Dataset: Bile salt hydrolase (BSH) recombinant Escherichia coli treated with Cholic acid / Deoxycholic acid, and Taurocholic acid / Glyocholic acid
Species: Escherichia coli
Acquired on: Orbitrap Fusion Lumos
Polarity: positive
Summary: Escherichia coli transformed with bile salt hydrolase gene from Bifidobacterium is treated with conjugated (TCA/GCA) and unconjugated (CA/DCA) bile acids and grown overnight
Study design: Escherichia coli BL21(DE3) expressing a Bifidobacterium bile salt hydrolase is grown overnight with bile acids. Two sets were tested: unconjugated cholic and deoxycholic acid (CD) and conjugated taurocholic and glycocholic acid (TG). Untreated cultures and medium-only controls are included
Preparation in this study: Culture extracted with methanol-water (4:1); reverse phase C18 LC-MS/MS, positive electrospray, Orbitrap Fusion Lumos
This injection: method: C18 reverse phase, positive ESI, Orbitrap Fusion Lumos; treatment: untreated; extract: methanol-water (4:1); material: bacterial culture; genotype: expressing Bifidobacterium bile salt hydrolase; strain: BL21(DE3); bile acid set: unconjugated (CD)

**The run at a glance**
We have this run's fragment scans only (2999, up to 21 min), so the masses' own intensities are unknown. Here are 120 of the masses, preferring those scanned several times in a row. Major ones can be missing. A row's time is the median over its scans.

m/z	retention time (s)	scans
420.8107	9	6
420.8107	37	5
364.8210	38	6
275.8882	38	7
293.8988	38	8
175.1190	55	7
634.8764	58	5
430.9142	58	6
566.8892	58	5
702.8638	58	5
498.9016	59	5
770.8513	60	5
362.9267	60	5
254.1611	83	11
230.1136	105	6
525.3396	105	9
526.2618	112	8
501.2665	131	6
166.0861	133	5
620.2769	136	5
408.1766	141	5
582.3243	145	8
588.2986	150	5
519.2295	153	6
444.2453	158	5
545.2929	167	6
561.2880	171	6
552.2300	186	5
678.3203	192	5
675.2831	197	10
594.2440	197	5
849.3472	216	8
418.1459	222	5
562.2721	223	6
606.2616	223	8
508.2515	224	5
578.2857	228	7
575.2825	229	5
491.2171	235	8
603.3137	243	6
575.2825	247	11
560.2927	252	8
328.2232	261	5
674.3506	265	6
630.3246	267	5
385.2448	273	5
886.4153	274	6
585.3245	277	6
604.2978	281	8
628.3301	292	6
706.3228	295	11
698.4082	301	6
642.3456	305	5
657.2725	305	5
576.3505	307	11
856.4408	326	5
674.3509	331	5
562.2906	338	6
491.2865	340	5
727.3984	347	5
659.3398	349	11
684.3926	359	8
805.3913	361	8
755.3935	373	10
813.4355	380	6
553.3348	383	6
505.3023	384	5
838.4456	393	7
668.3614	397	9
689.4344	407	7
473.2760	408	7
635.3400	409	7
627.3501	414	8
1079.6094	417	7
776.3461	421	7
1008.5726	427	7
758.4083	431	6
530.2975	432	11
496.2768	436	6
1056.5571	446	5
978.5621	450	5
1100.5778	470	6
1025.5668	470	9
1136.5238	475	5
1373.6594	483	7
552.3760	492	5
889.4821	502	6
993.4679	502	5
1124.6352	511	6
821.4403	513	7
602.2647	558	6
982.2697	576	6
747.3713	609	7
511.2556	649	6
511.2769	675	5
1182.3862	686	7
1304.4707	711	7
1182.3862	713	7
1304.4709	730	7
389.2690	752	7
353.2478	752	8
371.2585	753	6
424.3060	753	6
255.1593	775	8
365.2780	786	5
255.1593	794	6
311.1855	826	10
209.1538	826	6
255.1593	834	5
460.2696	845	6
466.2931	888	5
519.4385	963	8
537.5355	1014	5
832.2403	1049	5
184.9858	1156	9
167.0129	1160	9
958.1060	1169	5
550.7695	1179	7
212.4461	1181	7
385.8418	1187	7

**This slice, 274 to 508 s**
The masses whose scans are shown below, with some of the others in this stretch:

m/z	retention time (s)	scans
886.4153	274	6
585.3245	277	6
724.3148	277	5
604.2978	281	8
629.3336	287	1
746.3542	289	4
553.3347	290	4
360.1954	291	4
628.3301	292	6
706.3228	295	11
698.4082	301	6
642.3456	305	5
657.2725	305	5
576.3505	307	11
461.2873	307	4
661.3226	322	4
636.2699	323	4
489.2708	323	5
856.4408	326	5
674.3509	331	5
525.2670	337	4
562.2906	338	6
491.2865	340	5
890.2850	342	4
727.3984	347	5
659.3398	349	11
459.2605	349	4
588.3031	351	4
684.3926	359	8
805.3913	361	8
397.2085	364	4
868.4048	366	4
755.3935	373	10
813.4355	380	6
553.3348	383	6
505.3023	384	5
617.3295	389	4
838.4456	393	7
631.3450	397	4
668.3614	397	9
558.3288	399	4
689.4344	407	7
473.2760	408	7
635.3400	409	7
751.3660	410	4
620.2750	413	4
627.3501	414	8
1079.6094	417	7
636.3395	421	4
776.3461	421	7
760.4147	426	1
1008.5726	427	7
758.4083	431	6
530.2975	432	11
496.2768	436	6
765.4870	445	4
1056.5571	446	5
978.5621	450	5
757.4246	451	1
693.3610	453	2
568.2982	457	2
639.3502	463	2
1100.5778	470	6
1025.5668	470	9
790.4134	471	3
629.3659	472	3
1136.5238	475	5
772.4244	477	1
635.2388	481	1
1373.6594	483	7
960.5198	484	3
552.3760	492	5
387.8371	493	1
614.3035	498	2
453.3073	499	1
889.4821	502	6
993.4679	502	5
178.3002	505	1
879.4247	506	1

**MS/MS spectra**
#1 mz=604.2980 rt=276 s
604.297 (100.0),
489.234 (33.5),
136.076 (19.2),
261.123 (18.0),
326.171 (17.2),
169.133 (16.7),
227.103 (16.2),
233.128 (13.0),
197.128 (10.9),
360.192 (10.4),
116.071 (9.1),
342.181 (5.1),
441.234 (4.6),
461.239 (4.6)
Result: Likely beta-casochemotide-1, CC(C)C(NC(=O)C1CCCN1C(=O)C(N)Cc1ccc(O)cc1)C(=O)NC(CCC(=O)O)C(=O)N1CCCC1C(=O)O or a close isomer (C29H41N5O9, [M+H]+). Likely class: Polypeptides.
Peak formulas, by exact mass:
- 116.071 = C5H10NO2+
- 136.076 = C8H10NO+
- 169.133 = C9H17N2O+
- 197.128 = C10H17N2O2+
- 227.103 = C10H15N2O4+
- 233.128 = C13H17N2O2+
- 261.123 = C14H17N2O3+
- 326.171 = C15H24N3O5+
- 342.181 = C19H24N3O3+
- 360.192 = C19H26N3O4+
- 441.234 = C20H33N4O7+
- 461.239 = C23H33N4O6+
- 489.234 = C24H33N4O7+
- 604.297 = C29H42N5O9+ (precursor)

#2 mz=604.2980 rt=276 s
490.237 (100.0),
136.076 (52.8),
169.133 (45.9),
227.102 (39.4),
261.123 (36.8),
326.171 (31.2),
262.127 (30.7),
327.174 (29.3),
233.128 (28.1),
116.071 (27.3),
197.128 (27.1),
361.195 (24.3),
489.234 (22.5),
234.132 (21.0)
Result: The ion is C29H42N5O9+. Likely class: Polypeptides.
Peak formulas, by exact mass:
- 116.071 = C5H10NO2+
- 136.076 = C8H10NO+
- 169.133 = C9H17N2O+
- 197.128 = C10H17N2O2+
- 227.102 = C10H15N2O4+
- 233.128 = C13H17N2O2+
- 261.123 = C14H17N2O3+
- 326.171 = C15H24N3O5+
- 327.174 = C24H23O+
- 489.234 = C24H33N4O7+

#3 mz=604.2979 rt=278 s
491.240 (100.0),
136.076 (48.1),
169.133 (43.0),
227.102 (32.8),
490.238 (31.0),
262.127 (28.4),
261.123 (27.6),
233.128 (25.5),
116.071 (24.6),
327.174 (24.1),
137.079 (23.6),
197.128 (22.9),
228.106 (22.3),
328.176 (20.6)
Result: Likely beta-casochemotide-1, CC(C)C(NC(=O)C1CCCN1C(=O)C(N)Cc1ccc(O)cc1)C(=O)NC(CCC(=O)O)C(=O)N1CCCC1C(=O)O or a close isomer (C29H41N5O9, [M+H]+). Likely class: Polypeptides.
Peak formulas, by exact mass:
- 116.071 = C5H10NO2+
- 136.076 = C8H10NO+
- 169.133 = C9H17N2O+
- 197.128 = C10H17N2O2+
- 227.102 = C10H15N2O4+
- 233.128 = C13H17N2O2+
- 261.123 = C14H17N2O3+
- 327.174 = C24H23O+
- 328.176 = C17H22N5O2+
- 491.240 = C28H33N3O5+•

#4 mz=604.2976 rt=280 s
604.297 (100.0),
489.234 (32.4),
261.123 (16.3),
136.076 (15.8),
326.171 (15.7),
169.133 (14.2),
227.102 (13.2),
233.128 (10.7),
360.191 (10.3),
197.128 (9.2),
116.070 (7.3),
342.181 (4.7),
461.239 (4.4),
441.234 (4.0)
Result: Likely beta-casochemotide-1, CC(C)C(NC(=O)C1CCCN1C(=O)C(N)Cc1ccc(O)cc1)C(=O)NC(CCC(=O)O)C(=O)N1CCCC1C(=O)O or a close isomer (C29H41N5O9, [M+H]+). Likely class: Polypeptides.
Peak formulas, by exact mass:
- 116.070 = C5H10NO2+
- 136.076 = C8H10NO+
- 169.133 = C9H17N2O+
- 197.128 = C10H17N2O2+
- 227.102 = C10H15N2O4+
- 233.128 = C13H17N2O2+
- 261.123 = C14H17N2O3+
- 326.171 = C15H24N3O5+
- 342.181 = C19H24N3O3+
- 360.191 = C19H26N3O4+
- 441.234 = C20H33N4O7+
- 461.239 = C23H33N4O6+
- 489.234 = C24H33N4O7+
- 604.297 = C29H42N5O9+ (precursor)

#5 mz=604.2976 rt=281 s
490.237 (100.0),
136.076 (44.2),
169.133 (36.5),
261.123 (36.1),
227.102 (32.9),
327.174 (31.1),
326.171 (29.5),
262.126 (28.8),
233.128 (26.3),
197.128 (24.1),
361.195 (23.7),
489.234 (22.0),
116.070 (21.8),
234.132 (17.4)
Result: The ion is C29H42N5O9+. Likely class: Polypeptides.
Peak formulas, by exact mass:
- 116.070 = C5H10NO2+
- 136.076 = C8H10NO+
- 169.133 = C9H17N2O+
- 197.128 = C10H17N2O2+
- 227.102 = C10H15N2O4+
- 233.128 = C13H17N2O2+
- 261.123 = C14H17N2O3+
- 326.171 = C15H24N3O5+
- 327.174 = C24H23O+
- 489.234 = C24H33N4O7+

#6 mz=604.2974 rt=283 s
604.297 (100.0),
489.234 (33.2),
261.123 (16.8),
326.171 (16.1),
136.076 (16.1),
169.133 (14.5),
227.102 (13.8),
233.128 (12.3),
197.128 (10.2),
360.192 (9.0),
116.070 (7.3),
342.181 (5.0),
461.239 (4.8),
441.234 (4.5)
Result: Likely beta-casochemotide-1, CC(C)C(NC(=O)C1CCCN1C(=O)C(N)Cc1ccc(O)cc1)C(=O)NC(CCC(=O)O)C(=O)N1CCCC1C(=O)O or a close isomer (C29H41N5O9, [M+H]+). Likely class: Polypeptides.
Peak formulas, by exact mass:
- 116.070 = C5H10NO2+
- 136.076 = C8H10NO+
- 169.133 = C9H17N2O+
- 197.128 = C10H17N2O2+
- 227.102 = C10H15N2O4+
- 233.128 = C13H17N2O2+
- 261.123 = C14H17N2O3+
- 326.171 = C15H24N3O5+
- 342.181 = C19H24N3O3+
- 360.192 = C19H26N3O4+
- 441.234 = C20H33N4O7+
- 461.239 = C23H33N4O6+
- 489.234 = C24H33N4O7+
- 604.297 = C29H42N5O9+ (precursor)

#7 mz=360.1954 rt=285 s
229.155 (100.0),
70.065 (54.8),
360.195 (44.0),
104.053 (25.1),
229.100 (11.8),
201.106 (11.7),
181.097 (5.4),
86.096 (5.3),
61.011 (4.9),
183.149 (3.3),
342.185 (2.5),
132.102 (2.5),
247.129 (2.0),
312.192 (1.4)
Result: Likely formula C16H29N3O4S ([M+H]+, ion C16H30N3O4S+). Likely class: Carboxylic acids and derivatives.
Peak formulas, by exact mass:
- 61.011 = C2H5S+
- 70.065 = C4H8N+
- 86.096 = C5H12N+
- 104.053 = C4H10NS+
- 181.097 = C9H13N2O2+
- 201.106 = C9H17N2OS+
- 229.100 = C10H17N2O2S+
- 229.155 = C11H21N2O3+
- 360.195 = C16H30N3O4S+ (precursor)
Chance of each structure for C16H29N3O4S [M+H]+:
- Met-Pro-Leu, CSCCC(N)C(=O)N1CCCC1C(=O)NC(CC(C)C)C(=O)O: 0.20
- Met-Pro-Ile, CCC(C)C(NC(=O)C1CCCN1C(=O)C(N)CCSC)C(=O)O: 0.17
- something else: 0.63

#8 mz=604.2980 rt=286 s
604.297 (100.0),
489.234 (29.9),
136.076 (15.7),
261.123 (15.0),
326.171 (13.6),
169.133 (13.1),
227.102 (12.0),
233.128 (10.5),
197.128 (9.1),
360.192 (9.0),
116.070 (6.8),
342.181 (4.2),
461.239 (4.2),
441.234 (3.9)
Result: Likely beta-casochemotide-1, CC(C)C(NC(=O)C1CCCN1C(=O)C(N)Cc1ccc(O)cc1)C(=O)NC(CCC(=O)O)C(=O)N1CCCC1C(=O)O or a close isomer (C29H41N5O9, [M+H]+). Likely class: Polypeptides.
Peak formulas, by exact mass:
- 116.070 = C5H10NO2+
- 136.076 = C8H10NO+
- 169.133 = C9H17N2O+
- 197.128 = C10H17N2O2+
- 227.102 = C10H15N2O4+
- 233.128 = C13H17N2O2+
- 261.123 = C14H17N2O3+
- 326.171 = C15H24N3O5+
- 342.181 = C19H24N3O3+
- 360.192 = C19H26N3O4+
- 441.234 = C20H33N4O7+
- 461.239 = C23H33N4O6+
- 489.234 = C24H33N4O7+
- 604.297 = C29H42N5O9+ (precursor)

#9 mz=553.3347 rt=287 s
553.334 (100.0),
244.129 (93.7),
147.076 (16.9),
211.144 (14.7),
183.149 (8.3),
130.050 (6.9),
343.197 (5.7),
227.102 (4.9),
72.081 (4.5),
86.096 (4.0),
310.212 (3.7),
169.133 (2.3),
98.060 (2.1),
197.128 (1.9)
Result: [M+H]+ of C26H44N6O7; a weak lead is CC(C)CC(N)C(=O)N1CCCC1C(=O)NC(C(=O)N1CCCC1C(=O)NC(CCC(N)=O)C(=O)O)C(C)C or something close to it.
Peak formulas, by exact mass:
- 72.081 = C4H10N+
- 86.096 = C5H12N+
- 130.050 = C5H8NO3+
- 147.076 = C5H11N2O3+
- 183.149 = C10H19N2O+
- 211.144 = C11H19N2O2+
- 227.102 = C10H15N2O4+
- 244.129 = C10H18N3O4+
- 343.197 = C15H27N4O5+
- 553.334 = C26H45N6O7+ (precursor)

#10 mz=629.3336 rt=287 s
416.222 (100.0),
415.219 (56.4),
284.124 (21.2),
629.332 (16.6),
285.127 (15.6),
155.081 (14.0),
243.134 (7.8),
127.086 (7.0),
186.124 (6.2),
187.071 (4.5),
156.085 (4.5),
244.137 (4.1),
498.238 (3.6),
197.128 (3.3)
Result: Likely formula C27H45N7O10 ([M+H]+, ion C27H46N7O10+). What was isolated is the M+1 isotope of that ion.

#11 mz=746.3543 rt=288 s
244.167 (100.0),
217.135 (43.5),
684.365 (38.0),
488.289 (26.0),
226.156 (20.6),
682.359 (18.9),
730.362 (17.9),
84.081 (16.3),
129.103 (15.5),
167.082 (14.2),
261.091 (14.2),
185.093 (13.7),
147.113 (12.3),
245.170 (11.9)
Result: Likely formula C35H51N7O9S ([M+H]+, ion C35H52N7O9S+). Likely class: Polypeptides.
Peak formulas, by exact mass:
- 84.081 = C5H10N+
- 129.103 = C6H13N2O+
- 147.113 = C6H15N2O2+
- 167.082 = C8H11N2O2+
Chance of each structure for C35H51N7O9S [M+H]+:
- CS(=O)CCC(NC(=O)C1CCC(=O)N1)C(=O)N1CCCC1C(=O)NC(Cc1ccccc1)C(=O)N1CCCC1C(=O)NC(CCCCN)C(=O)O (in silico): 0.20
- something else: 0.80

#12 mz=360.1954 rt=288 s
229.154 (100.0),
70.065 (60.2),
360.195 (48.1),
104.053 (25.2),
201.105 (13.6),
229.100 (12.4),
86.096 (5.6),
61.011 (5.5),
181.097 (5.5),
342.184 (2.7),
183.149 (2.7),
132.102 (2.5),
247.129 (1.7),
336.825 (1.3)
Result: Likely formula C16H29N3O4S ([M+H]+, ion C16H30N3O4S+). Likely class: Carboxylic acids and derivatives.
Peak formulas, by exact mass:
- 61.011 = C2H5S+
- 70.065 = C4H8N+
- 86.096 = C5H12N+
- 104.053 = C4H10NS+
- 181.097 = C9H13N2O2+
- 201.105 = C9H17N2OS+
- 229.100 = C10H17N2O2S+
- 229.154 = C11H21N2O3+
- 360.195 = C16H30N3O4S+ (precursor)
Chance of each structure for C16H29N3O4S [M+H]+:
- Met-Pro-Leu, CSCCC(N)C(=O)N1CCCC1C(=O)NC(CC(C)C)C(=O)O: 0.20
- Met-Pro-Ile, CCC(C)C(NC(=O)C1CCCN1C(=O)C(N)CCSC)C(=O)O: 0.17
- something else: 0.63

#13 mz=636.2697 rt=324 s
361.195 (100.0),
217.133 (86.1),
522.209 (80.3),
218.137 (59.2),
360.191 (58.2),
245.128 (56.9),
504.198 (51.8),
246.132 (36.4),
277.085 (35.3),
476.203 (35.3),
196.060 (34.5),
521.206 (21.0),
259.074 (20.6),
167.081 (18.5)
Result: Likely formula C29H41N5O9S ([M+H]+, ion C29H42N5O9S+). Likely class: Polypeptides. This scan alone may not settle the call.
Peak formulas, by exact mass:
- 167.081 = C8H11N2O2+
- 196.060 = C9H10NO4+
- 217.133 = C13H17N2O+
- 245.128 = C14H17N2O2+
- 246.132 = C15H20NS+
- 504.198 = C24H30N3O9+
- 521.206 = C24H33N4O7S+
- 522.209 = C27H30N4O7+•
Chance of each structure for C29H41N5O9S [M+H]+:
- CS(=O)CCC(NC(=O)C(N)CCC(=O)O)C(=O)N1CCCC1C(=O)NC(Cc1ccccc1)C(=O)N1CCCC1C(=O)O (in silico): 0.20
- something else: 0.80

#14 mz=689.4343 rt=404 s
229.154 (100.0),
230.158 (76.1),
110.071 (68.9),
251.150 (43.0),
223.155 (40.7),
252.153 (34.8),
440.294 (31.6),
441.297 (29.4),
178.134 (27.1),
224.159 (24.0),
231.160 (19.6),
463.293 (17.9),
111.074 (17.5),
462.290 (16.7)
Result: [M+H]+ of C34H56N8O7; a weak lead is CC(C)CC(N)C(=O)NC(Cc1cnc[nH]1)C(=O)NC(CC(C)C)C(=O)N1CCCC1C(=O)NC(CC(C)C)C(=O)N1CCCC1C(=O)O or something close to it.
Peak formulas, by exact mass:
- 110.071 = C5H8N3+
- 178.134 = C10H16N3+
- 223.155 = C11H19N4O+
- 229.154 = C11H21N2O3+
- 251.150 = C12H19N4O2+
- 441.297 = C24H37N6O2+
- 462.290 = C18H38N8O6+•

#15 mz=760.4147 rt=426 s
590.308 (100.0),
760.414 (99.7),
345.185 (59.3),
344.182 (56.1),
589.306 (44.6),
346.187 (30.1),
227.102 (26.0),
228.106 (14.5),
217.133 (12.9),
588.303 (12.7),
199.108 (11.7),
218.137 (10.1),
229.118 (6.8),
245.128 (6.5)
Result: Best ion formula, uncertain: C37H56N7O10+. What was isolated is the M+2 isotope of that ion.

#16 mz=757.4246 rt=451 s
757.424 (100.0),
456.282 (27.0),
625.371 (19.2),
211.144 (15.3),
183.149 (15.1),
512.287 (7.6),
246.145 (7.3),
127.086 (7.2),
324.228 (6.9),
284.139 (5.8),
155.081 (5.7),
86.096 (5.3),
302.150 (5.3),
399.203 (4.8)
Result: Likely formula C37H56N8O9 ([M+H]+, ion C37H57N8O9+). Likely class: Polypeptides.
Peak formulas, by exact mass:
- 86.096 = C5H12N+
- 127.086 = C6H11N2O+
- 155.081 = C7H11N2O2+
- 183.149 = C10H19N2O+
- 211.144 = C11H19N2O2+
- 246.145 = C10H20N3O4+
- 284.139 = C16H18N3O2+
- 302.150 = C16H20N3O3+
- 324.228 = C17H30N3O3+
- 456.282 = C21H38N5O6+
- 512.287 = C27H38N5O5+
- 625.371 = C33H49N6O6+
- 757.424 = C37H57N8O9+ (precursor)
Chance of each structure for C37H56N8O9 [M+H]+:
- CCC(C)C(NC(=O)C1CCCN1C(=O)C(Cc1ccccc1)NC(=O)C1CCCN1C(=O)CN)C(=O)NC(CC(C)C)C(=O)NC(CC(N)=O)C(=O)O: 0.10
- something else: 0.90

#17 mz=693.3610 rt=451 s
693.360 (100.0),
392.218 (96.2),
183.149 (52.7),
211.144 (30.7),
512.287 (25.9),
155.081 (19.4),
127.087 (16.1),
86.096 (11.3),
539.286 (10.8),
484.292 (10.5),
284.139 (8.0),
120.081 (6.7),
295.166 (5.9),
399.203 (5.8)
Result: Likely formula C36H48N6O8 ([M+H]+, ion C36H49N6O8+). Likely class: Polypeptides.
Peak formulas, by exact mass:
- 86.096 = C5H12N+
- 120.081 = C8H10N+
- 127.087 = C6H11N2O+
- 155.081 = C7H11N2O2+
- 183.149 = C10H19N2O+
- 211.144 = C11H19N2O2+
- 284.139 = C16H18N3O2+
- 392.218 = C20H30N3O5+
- 399.203 = C21H27N4O4+
- 484.292 = C26H38N5O4+
- 512.287 = C27H38N5O5+
- 539.286 = C29H39N4O6+
- 693.360 = C36H49N6O8+ (precursor)

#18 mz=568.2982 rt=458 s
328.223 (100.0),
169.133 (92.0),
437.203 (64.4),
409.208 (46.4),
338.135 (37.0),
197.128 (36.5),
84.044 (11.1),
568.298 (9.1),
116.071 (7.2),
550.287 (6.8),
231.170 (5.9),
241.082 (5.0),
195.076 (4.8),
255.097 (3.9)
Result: Likely formula C26H41N5O9 ([M+H]+, ion C26H42N5O9+). Likely class: Polypeptides.
Peak formulas, by exact mass:
- 84.044 = C4H6NO+
- 116.071 = C5H10NO2+
- 169.133 = C9H17N2O+
- 195.076 = C9H11N2O3+
- 197.128 = C10H17N2O2+
- 231.170 = C11H23N2O3+
- 241.082 = C10H13N2O5+
- 328.223 = C16H30N3O4+
- 338.135 = C15H20N3O6+
- 409.208 = C19H29N4O6+
- 437.203 = C20H29N4O7+
- 550.287 = C26H40N5O8+ loss of H2O
- 568.298 = C26H42N5O9+ (precursor)
Chance of each structure for C26H41N5O9 [M+H]+:
- CC(C)CC(NC(=O)C(NC(=O)C1CCCN1C(=O)C(CCC(=O)O)NC(=O)C1CCC(=O)N1)C(C)C)C(=O)O (in silico): 0.08
- CCC(C)C(NC(=O)C(NC(=O)C1CCCN1C(=O)C(CCC(=O)O)NC(=O)C1CCC(=O)N1)C(C)C)C(=O)O (in silico): 0.03
- something else: 0.89

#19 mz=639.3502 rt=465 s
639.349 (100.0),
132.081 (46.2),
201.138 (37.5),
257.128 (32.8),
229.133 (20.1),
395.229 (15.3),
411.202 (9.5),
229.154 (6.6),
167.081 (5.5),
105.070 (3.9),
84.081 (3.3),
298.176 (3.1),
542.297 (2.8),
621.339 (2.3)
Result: Likely formula C33H46N6O7 ([M+H]+, ion C33H47N6O7+).
Peak formulas, by exact mass:
- 84.081 = C5H10N+
- 105.070 = C8H9+
- 132.081 = C9H10N+
- 167.081 = C8H11N2O2+
- 201.138 = C13H17N2+
- 229.133 = C14H17N2O+
- 229.154 = C11H21N2O3+
- 257.128 = C15H17N2O2+
- 298.176 = C14H24N3O4+
- 395.229 = C19H31N4O5+
- 411.202 = C22H27N4O4+
- 542.297 = C28H40N5O6+ loss of C5H7NO
- 621.339 = C33H45N6O6+ loss of H2O
- 639.349 = C33H47N6O7+ (precursor)

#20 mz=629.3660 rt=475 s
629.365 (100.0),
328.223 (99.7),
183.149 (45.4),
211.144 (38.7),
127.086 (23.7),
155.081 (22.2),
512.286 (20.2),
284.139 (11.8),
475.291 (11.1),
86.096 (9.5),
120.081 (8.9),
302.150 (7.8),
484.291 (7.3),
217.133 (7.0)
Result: [M+H]+ of C32H48N6O7; a weak lead is CCC(C)C(NC(=O)C1CCCN1C(=O)C(Cc1ccccc1)NC(=O)C1CCCN1C(=O)CN)C(=O)NC(C(=O)O)C(C)C or something close to it. Likely class: Polypeptides.
Peak formulas, by exact mass:
- 86.096 = C5H12N+
- 120.081 = C8H10N+
- 127.086 = C6H11N2O+
- 155.081 = C7H11N2O2+
- 183.149 = C10H19N2O+
- 211.144 = C11H19N2O2+
- 217.133 = C13H17N2O+
- 284.139 = C16H18N3O2+
- 302.150 = C16H20N3O3+
- 328.223 = C16H30N3O4+
- 475.291 = C25H39N4O5+
- 484.291 = C26H38N5O4+
- 512.286 = C27H38N5O5+
- 629.365 = C32H49N6O7+ (precursor)
Chance of each structure for C32H48N6O7 [M+H]+:
- CCC(C)C(NC(=O)C1CCCN1C(=O)C(Cc1ccccc1)NC(=O)C1CCCN1C(=O)CN)C(=O)NC(C(=O)O)C(C)C: 0.42
- CC(C)CC(NC(=O)C1CCCN1C(=O)C(Cc1ccccc1)NC(=O)C1CCCN1C(=O)CN)C(=O)NC(C(=O)O)C(C)C (in silico): 0.07
- something else: 0.51

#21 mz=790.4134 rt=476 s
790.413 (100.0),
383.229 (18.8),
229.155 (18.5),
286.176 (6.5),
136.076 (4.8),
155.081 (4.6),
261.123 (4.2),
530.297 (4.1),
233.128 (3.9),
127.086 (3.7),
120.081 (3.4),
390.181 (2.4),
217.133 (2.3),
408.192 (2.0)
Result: Likely CCC(C)C(NC(=O)C1CCCN1C(=O)CNC(=O)C1CCCN1C(=O)C(Cc1ccccc1)NC(=O)C1CCCN1C(=O)C(N)Cc1ccc(O)cc1)C(=O)O or a close isomer (C41H55N7O9, [M+H]+).
Peak formulas, by exact mass:
- 120.081 = C8H10N+
- 127.086 = C6H11N2O+
- 136.076 = C8H10NO+
- 155.081 = C7H11N2O2+
- 217.133 = C13H17N2O+
- 229.155 = C11H21N2O3+
- 233.128 = C13H17N2O2+
- 261.123 = C14H17N2O3+
- 286.176 = C13H24N3O4+
- 383.229 = C18H31N4O5+
- 390.181 = C23H24N3O3+
- 530.297 = C27H40N5O6+
- 790.413 = C41H56N7O9+ (precursor)

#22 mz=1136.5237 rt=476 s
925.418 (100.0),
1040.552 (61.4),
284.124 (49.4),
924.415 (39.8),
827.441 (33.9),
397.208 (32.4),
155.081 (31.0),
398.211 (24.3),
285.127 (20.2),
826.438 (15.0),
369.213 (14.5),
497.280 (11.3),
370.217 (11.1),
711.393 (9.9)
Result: By mass alone: 155.081 C7H11N2O2+. No formula scored well. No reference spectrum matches.

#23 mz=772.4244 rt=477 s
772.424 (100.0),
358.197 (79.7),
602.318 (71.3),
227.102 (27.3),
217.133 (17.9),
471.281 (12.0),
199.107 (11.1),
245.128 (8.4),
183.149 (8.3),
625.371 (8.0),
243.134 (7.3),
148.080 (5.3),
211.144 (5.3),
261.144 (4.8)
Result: Likely formula C38H57N7O10 ([M+H]+, ion C38H58N7O10+). Likely class: Carboxylic acids and derivatives.
Peak formulas, by exact mass:
- 183.149 = C10H19N2O+
- 199.107 = C9H15N2O3+
- 211.144 = C11H19N2O2+
- 217.133 = C13H17N2O+
- 227.102 = C10H15N2O4+
- 243.134 = C11H19N2O4+
- 245.128 = C14H17N2O2+
- 261.144 = C11H21N2O5+
- 471.281 = C22H39N4O7+
- 602.318 = C30H44N5O8+
- 772.424 = C38H58N7O10+ (precursor)

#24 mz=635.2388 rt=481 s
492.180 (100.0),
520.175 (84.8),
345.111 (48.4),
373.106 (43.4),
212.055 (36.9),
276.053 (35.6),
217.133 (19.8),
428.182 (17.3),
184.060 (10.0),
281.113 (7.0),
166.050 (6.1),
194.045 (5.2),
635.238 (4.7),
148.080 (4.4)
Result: Likely formula C29H38N4O10S ([M+H]+, ion C29H39N4O10S+).
Peak formulas, by exact mass:
- 166.050 = C8H8NO3+
- 184.060 = C8H10NO4+
- 194.045 = C9H8NO4+
- 212.055 = C9H10NO5+
- 217.133 = C13H17N2O+
- 276.053 = C10H14NO6S+
- 281.113 = C13H17N2O5+
- 373.106 = C15H21N2O7S+
- 428.182 = C22H26N3O6+
- 492.180 = C23H30N3O7S+
- 520.175 = C24H30N3O8S+
- 635.238 = C29H39N4O10S+ (precursor)

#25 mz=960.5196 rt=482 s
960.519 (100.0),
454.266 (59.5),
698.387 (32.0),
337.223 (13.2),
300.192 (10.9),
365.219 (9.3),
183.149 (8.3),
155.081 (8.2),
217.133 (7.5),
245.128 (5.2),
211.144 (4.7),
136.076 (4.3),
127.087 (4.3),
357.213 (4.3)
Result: Likely formula C49H69N9O11 ([M+H]+, ion C49H70N9O11+). Likely class: Carboxylic acids and derivatives.
Peak formulas, by exact mass:
- 127.087 = C6H11N2O+
- 136.076 = C8H10NO+
- 155.081 = C7H11N2O2+
- 183.149 = C10H19N2O+
- 211.144 = C11H19N2O2+
- 217.133 = C13H17N2O+
- 245.128 = C14H17N2O2+
- 337.223 = C17H29N4O3+
- 960.519 = C49H70N9O11+ (precursor)

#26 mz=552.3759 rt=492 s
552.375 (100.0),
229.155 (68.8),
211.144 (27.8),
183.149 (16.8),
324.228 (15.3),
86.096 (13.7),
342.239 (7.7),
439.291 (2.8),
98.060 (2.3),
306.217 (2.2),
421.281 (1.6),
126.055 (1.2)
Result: Likely formula C28H49N5O6 ([M+H]+, ion C28H50N5O6+). Likely class: Carboxylic acids and derivatives.
Peak formulas, by exact mass:
- 86.096 = C5H12N+
- 183.149 = C10H19N2O+
- 211.144 = C11H19N2O2+
- 229.155 = C11H21N2O3+
- 324.228 = C17H30N3O3+
- 342.239 = C17H32N3O4+
- 439.291 = C22H39N4O5+
- 552.375 = C28H50N5O6+ (precursor)
Chance of each structure for C28H49N5O6 [M+H]+:
- CC(C)CC(N)C(=O)N1CCCC1C(=O)NC(CC(C)C)C(=O)N1CCCC1C(=O)NC(CC(C)C)C(=O)O: 0.33
- CCC(C)C(N)C(=O)N1CCCC1C(=O)NC(C(=O)N1CCCC1C(=O)NC(C(=O)O)C(C)CC)C(C)CC (in silico): 0.10
- something else: 0.57

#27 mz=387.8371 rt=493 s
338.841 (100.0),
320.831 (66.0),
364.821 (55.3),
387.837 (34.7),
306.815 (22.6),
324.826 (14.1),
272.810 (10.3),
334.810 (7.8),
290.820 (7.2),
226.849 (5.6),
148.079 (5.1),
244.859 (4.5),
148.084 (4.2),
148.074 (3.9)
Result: Likely inorganic or metal-containing ion.

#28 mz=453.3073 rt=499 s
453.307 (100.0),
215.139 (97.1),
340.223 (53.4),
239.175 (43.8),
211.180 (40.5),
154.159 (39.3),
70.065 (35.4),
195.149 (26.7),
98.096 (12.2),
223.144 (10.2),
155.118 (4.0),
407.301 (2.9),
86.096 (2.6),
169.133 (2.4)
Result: Likely formula C23H40N4O5 ([M+H]+, ion C23H41N4O5+).
Peak formulas, by exact mass:
- 70.065 = C4H8N+
- 98.096 = C6H12N+
- 154.159 = C10H20N+
- 155.118 = C8H15N2O+
- 195.149 = C11H19N2O+
- 211.180 = C12H23N2O+
- 215.139 = C10H19N2O3+
- 223.144 = C12H19N2O2+
- 239.175 = C13H23N2O2+
- 340.223 = C17H30N3O4+
- 453.307 = C23H41N4O5+ (precursor)

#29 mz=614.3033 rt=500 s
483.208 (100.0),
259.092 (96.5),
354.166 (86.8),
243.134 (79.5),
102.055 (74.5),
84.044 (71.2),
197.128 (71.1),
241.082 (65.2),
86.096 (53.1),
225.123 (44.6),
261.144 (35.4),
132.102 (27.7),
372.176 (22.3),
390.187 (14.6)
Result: Likely formula C27H43N5O11 ([M+H]+, ion C27H44N5O11+). Likely class: Polypeptides.
Peak formulas, by exact mass:
- 84.044 = C4H6NO+
- 86.096 = C5H12N+
- 102.055 = C4H8NO2+
- 132.102 = C6H14NO2+
- 197.128 = C10H17N2O2+
- 225.123 = C11H17N2O3+
- 241.082 = C10H13N2O5+
- 243.134 = C11H19N2O4+
- 259.092 = C10H15N2O6+
- 261.144 = C11H21N2O5+
- 354.166 = C16H24N3O6+
- 372.176 = C16H26N3O7+
- 390.187 = C16H28N3O8+
- 483.208 = C21H31N4O9+
Chance of each structure for C27H43N5O11 [M+H]+:
- CC(C)CC(NC(=O)C(CCC(=O)O)NC(=O)C(CCC(=O)O)NC(=O)C(CC(C)C)NC(=O)C1CCC(=O)N1)C(=O)O (in silico): 0.11
- CCC(C)C(NC(=O)C(CCC(=O)O)NC(=O)C(CCC(=O)O)NC(=O)C(NC(=O)C1CCC(=O)N1)C(C)CC)C(=O)O (in silico): 0.05
- something else: 0.84

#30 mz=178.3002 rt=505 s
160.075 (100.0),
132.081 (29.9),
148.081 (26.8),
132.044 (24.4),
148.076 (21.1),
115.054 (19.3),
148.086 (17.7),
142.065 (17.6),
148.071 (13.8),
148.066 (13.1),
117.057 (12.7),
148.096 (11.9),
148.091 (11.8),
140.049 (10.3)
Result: No formula scored well. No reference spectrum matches.

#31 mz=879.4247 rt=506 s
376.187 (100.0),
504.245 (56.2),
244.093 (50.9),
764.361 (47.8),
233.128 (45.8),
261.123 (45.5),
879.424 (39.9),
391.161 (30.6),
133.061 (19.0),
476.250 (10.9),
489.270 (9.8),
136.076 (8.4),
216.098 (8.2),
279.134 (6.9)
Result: By mass alone: 136.076 C8H10NO+. No formula scored well. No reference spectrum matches.

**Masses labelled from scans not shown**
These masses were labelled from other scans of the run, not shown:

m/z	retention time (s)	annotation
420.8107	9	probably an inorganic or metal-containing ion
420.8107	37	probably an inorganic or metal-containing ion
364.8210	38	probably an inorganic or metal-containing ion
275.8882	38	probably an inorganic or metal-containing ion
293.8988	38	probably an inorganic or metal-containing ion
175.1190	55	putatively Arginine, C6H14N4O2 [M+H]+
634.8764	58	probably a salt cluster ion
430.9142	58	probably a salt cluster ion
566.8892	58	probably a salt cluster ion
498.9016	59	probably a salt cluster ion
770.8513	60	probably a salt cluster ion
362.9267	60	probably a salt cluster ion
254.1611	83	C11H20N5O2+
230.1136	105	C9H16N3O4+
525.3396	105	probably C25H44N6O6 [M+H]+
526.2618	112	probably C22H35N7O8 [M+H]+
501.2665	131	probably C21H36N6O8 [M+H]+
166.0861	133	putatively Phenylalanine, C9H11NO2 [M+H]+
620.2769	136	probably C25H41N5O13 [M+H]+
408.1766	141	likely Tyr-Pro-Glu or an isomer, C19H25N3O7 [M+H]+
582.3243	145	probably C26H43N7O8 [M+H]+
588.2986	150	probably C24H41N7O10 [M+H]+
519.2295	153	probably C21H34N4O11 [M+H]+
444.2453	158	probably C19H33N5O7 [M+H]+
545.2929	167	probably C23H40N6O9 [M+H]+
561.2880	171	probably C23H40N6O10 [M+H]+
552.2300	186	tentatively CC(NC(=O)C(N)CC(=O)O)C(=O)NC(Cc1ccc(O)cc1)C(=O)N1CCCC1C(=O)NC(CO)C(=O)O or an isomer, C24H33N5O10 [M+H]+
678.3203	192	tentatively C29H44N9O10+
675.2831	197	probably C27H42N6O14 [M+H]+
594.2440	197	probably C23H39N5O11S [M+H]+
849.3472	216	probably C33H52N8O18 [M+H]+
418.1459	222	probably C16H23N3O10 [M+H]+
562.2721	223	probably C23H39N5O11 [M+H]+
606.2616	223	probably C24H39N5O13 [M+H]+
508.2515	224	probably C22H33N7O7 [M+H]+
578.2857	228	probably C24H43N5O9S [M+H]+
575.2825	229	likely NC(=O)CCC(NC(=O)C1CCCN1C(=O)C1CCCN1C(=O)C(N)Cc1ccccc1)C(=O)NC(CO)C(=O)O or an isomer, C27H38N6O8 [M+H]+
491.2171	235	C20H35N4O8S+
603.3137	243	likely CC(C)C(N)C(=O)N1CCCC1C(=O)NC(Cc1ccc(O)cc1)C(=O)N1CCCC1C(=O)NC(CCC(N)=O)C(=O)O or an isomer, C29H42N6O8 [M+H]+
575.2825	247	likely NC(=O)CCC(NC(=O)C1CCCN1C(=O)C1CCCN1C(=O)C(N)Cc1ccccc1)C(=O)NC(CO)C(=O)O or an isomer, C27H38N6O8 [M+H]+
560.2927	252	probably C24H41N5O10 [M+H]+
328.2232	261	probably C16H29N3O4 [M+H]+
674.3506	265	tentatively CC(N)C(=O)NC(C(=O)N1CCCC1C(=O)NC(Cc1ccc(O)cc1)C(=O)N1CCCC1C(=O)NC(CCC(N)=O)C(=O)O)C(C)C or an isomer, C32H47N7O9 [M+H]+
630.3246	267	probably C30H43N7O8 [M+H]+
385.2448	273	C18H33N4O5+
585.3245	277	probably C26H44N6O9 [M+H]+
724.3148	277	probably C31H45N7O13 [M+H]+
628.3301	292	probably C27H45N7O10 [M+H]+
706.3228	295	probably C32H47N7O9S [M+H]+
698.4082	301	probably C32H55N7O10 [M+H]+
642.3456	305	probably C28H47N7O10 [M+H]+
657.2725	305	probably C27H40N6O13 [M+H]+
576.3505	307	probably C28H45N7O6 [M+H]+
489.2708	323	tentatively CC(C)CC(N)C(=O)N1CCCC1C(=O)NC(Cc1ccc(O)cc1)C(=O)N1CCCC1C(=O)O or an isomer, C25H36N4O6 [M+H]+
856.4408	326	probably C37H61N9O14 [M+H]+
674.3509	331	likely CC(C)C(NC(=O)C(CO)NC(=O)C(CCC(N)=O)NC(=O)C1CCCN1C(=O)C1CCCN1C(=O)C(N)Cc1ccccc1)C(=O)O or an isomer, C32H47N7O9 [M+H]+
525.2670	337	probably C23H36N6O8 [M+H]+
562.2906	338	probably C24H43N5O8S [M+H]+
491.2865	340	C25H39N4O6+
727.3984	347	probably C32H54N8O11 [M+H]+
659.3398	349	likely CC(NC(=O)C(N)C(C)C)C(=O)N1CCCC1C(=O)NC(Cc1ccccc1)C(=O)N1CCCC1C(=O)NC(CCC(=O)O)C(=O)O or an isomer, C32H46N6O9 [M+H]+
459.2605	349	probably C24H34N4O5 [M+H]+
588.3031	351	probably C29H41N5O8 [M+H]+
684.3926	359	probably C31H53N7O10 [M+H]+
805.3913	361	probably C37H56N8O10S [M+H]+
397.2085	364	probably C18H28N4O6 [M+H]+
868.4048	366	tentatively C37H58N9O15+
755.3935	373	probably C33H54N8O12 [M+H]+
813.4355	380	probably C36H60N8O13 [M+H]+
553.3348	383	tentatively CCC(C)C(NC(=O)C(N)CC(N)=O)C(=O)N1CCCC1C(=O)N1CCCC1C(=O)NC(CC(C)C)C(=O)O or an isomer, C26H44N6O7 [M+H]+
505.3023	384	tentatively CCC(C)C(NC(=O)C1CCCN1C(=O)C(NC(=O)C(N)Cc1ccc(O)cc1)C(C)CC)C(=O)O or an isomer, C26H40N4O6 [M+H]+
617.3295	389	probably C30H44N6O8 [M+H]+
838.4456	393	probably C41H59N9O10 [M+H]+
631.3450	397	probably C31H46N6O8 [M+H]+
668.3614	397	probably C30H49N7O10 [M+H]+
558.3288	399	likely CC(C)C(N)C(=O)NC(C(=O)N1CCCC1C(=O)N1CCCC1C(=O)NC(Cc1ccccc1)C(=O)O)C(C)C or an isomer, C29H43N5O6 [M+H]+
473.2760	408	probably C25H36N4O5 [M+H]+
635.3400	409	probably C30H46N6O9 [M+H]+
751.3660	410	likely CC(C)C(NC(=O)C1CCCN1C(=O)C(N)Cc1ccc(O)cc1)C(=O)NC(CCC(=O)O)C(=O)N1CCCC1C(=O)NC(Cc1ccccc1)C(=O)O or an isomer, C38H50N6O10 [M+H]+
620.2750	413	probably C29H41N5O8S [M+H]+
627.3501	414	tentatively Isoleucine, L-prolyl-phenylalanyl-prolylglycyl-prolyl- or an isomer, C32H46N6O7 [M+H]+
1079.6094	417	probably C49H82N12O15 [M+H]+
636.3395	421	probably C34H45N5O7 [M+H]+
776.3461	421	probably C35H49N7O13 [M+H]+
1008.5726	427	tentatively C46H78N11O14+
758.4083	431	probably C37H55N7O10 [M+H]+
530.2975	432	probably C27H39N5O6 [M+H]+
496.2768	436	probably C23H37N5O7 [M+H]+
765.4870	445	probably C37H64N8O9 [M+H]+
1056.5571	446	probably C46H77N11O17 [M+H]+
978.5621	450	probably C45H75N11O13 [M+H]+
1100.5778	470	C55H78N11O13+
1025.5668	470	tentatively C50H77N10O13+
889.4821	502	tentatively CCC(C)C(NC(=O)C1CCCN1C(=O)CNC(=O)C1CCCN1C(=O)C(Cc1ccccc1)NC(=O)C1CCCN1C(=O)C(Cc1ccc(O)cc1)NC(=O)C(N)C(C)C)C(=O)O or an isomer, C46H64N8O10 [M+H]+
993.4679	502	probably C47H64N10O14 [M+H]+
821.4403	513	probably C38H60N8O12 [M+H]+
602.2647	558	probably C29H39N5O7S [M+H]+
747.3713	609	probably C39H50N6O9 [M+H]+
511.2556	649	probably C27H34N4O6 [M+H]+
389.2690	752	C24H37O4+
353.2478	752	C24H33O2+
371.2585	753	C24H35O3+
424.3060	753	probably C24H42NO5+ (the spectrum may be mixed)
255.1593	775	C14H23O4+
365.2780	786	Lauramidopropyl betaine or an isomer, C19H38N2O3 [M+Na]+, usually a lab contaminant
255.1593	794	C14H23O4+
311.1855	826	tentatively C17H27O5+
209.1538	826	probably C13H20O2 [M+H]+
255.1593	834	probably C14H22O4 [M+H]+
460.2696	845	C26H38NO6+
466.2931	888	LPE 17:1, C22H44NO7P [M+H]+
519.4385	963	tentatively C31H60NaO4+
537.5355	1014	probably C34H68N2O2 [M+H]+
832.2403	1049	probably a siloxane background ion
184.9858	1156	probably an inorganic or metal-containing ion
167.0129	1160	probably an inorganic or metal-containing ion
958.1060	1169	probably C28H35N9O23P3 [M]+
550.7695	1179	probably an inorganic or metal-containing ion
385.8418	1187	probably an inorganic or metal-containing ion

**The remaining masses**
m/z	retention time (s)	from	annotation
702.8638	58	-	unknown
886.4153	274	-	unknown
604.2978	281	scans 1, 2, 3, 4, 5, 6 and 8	likely beta-casochemotide-1 or an isomer, C29H41N5O9 [M+H]+
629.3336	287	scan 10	perhaps an isotope peak of C27H46N7O10+
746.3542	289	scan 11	probably C35H51N7O9S [M+H]+
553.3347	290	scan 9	tentatively CC(C)CC(N)C(=O)N1CCCC1C(=O)NC(C(=O)N1CCCC1C(=O)NC(CCC(N)=O)C(=O)O)C(C)C or an isomer, C26H44N6O7 [M+H]+
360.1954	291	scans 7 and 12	probably C16H29N3O4S [M+H]+
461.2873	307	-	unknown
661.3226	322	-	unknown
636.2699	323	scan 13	probably C29H41N5O9S [M+H]+
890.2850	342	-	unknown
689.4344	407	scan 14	tentatively CC(C)CC(N)C(=O)NC(Cc1cnc[nH]1)C(=O)NC(CC(C)C)C(=O)N1CCCC1C(=O)NC(CC(C)C)C(=O)N1CCCC1C(=O)O or an isomer, C34H56N8O7 [M+H]+
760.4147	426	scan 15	perhaps an isotope peak of C37H56N7O10+
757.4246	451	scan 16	probably C37H56N8O9 [M+H]+
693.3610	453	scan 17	probably C36H48N6O8 [M+H]+
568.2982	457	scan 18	probably C26H41N5O9 [M+H]+
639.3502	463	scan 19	probably C33H46N6O7 [M+H]+
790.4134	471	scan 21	likely CCC(C)C(NC(=O)C1CCCN1C(=O)CNC(=O)C1CCCN1C(=O)C(Cc1ccccc1)NC(=O)C1CCCN1C(=O)C(N)Cc1ccc(O)cc1)C(=O)O or an isomer, C41H55N7O9 [M+H]+
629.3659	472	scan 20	tentatively CCC(C)C(NC(=O)C1CCCN1C(=O)C(Cc1ccccc1)NC(=O)C1CCCN1C(=O)CN)C(=O)NC(C(=O)O)C(C)C or an isomer, C32H48N6O7 [M+H]+
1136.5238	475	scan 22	unknown
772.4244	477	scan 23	probably C38H57N7O10 [M+H]+
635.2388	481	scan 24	probably C29H38N4O10S [M+H]+
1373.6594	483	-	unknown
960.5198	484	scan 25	probably C49H69N9O11 [M+H]+
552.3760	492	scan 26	probably C28H49N5O6 [M+H]+
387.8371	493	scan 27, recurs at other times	probably an inorganic or metal-containing ion (perhaps background, or a peak's tail)
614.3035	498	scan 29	probably C27H43N5O11 [M+H]+
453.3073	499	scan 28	probably C23H40N4O5 [M+H]+
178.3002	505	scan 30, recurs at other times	unknown (perhaps background, or a peak's tail)
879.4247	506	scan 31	unknown
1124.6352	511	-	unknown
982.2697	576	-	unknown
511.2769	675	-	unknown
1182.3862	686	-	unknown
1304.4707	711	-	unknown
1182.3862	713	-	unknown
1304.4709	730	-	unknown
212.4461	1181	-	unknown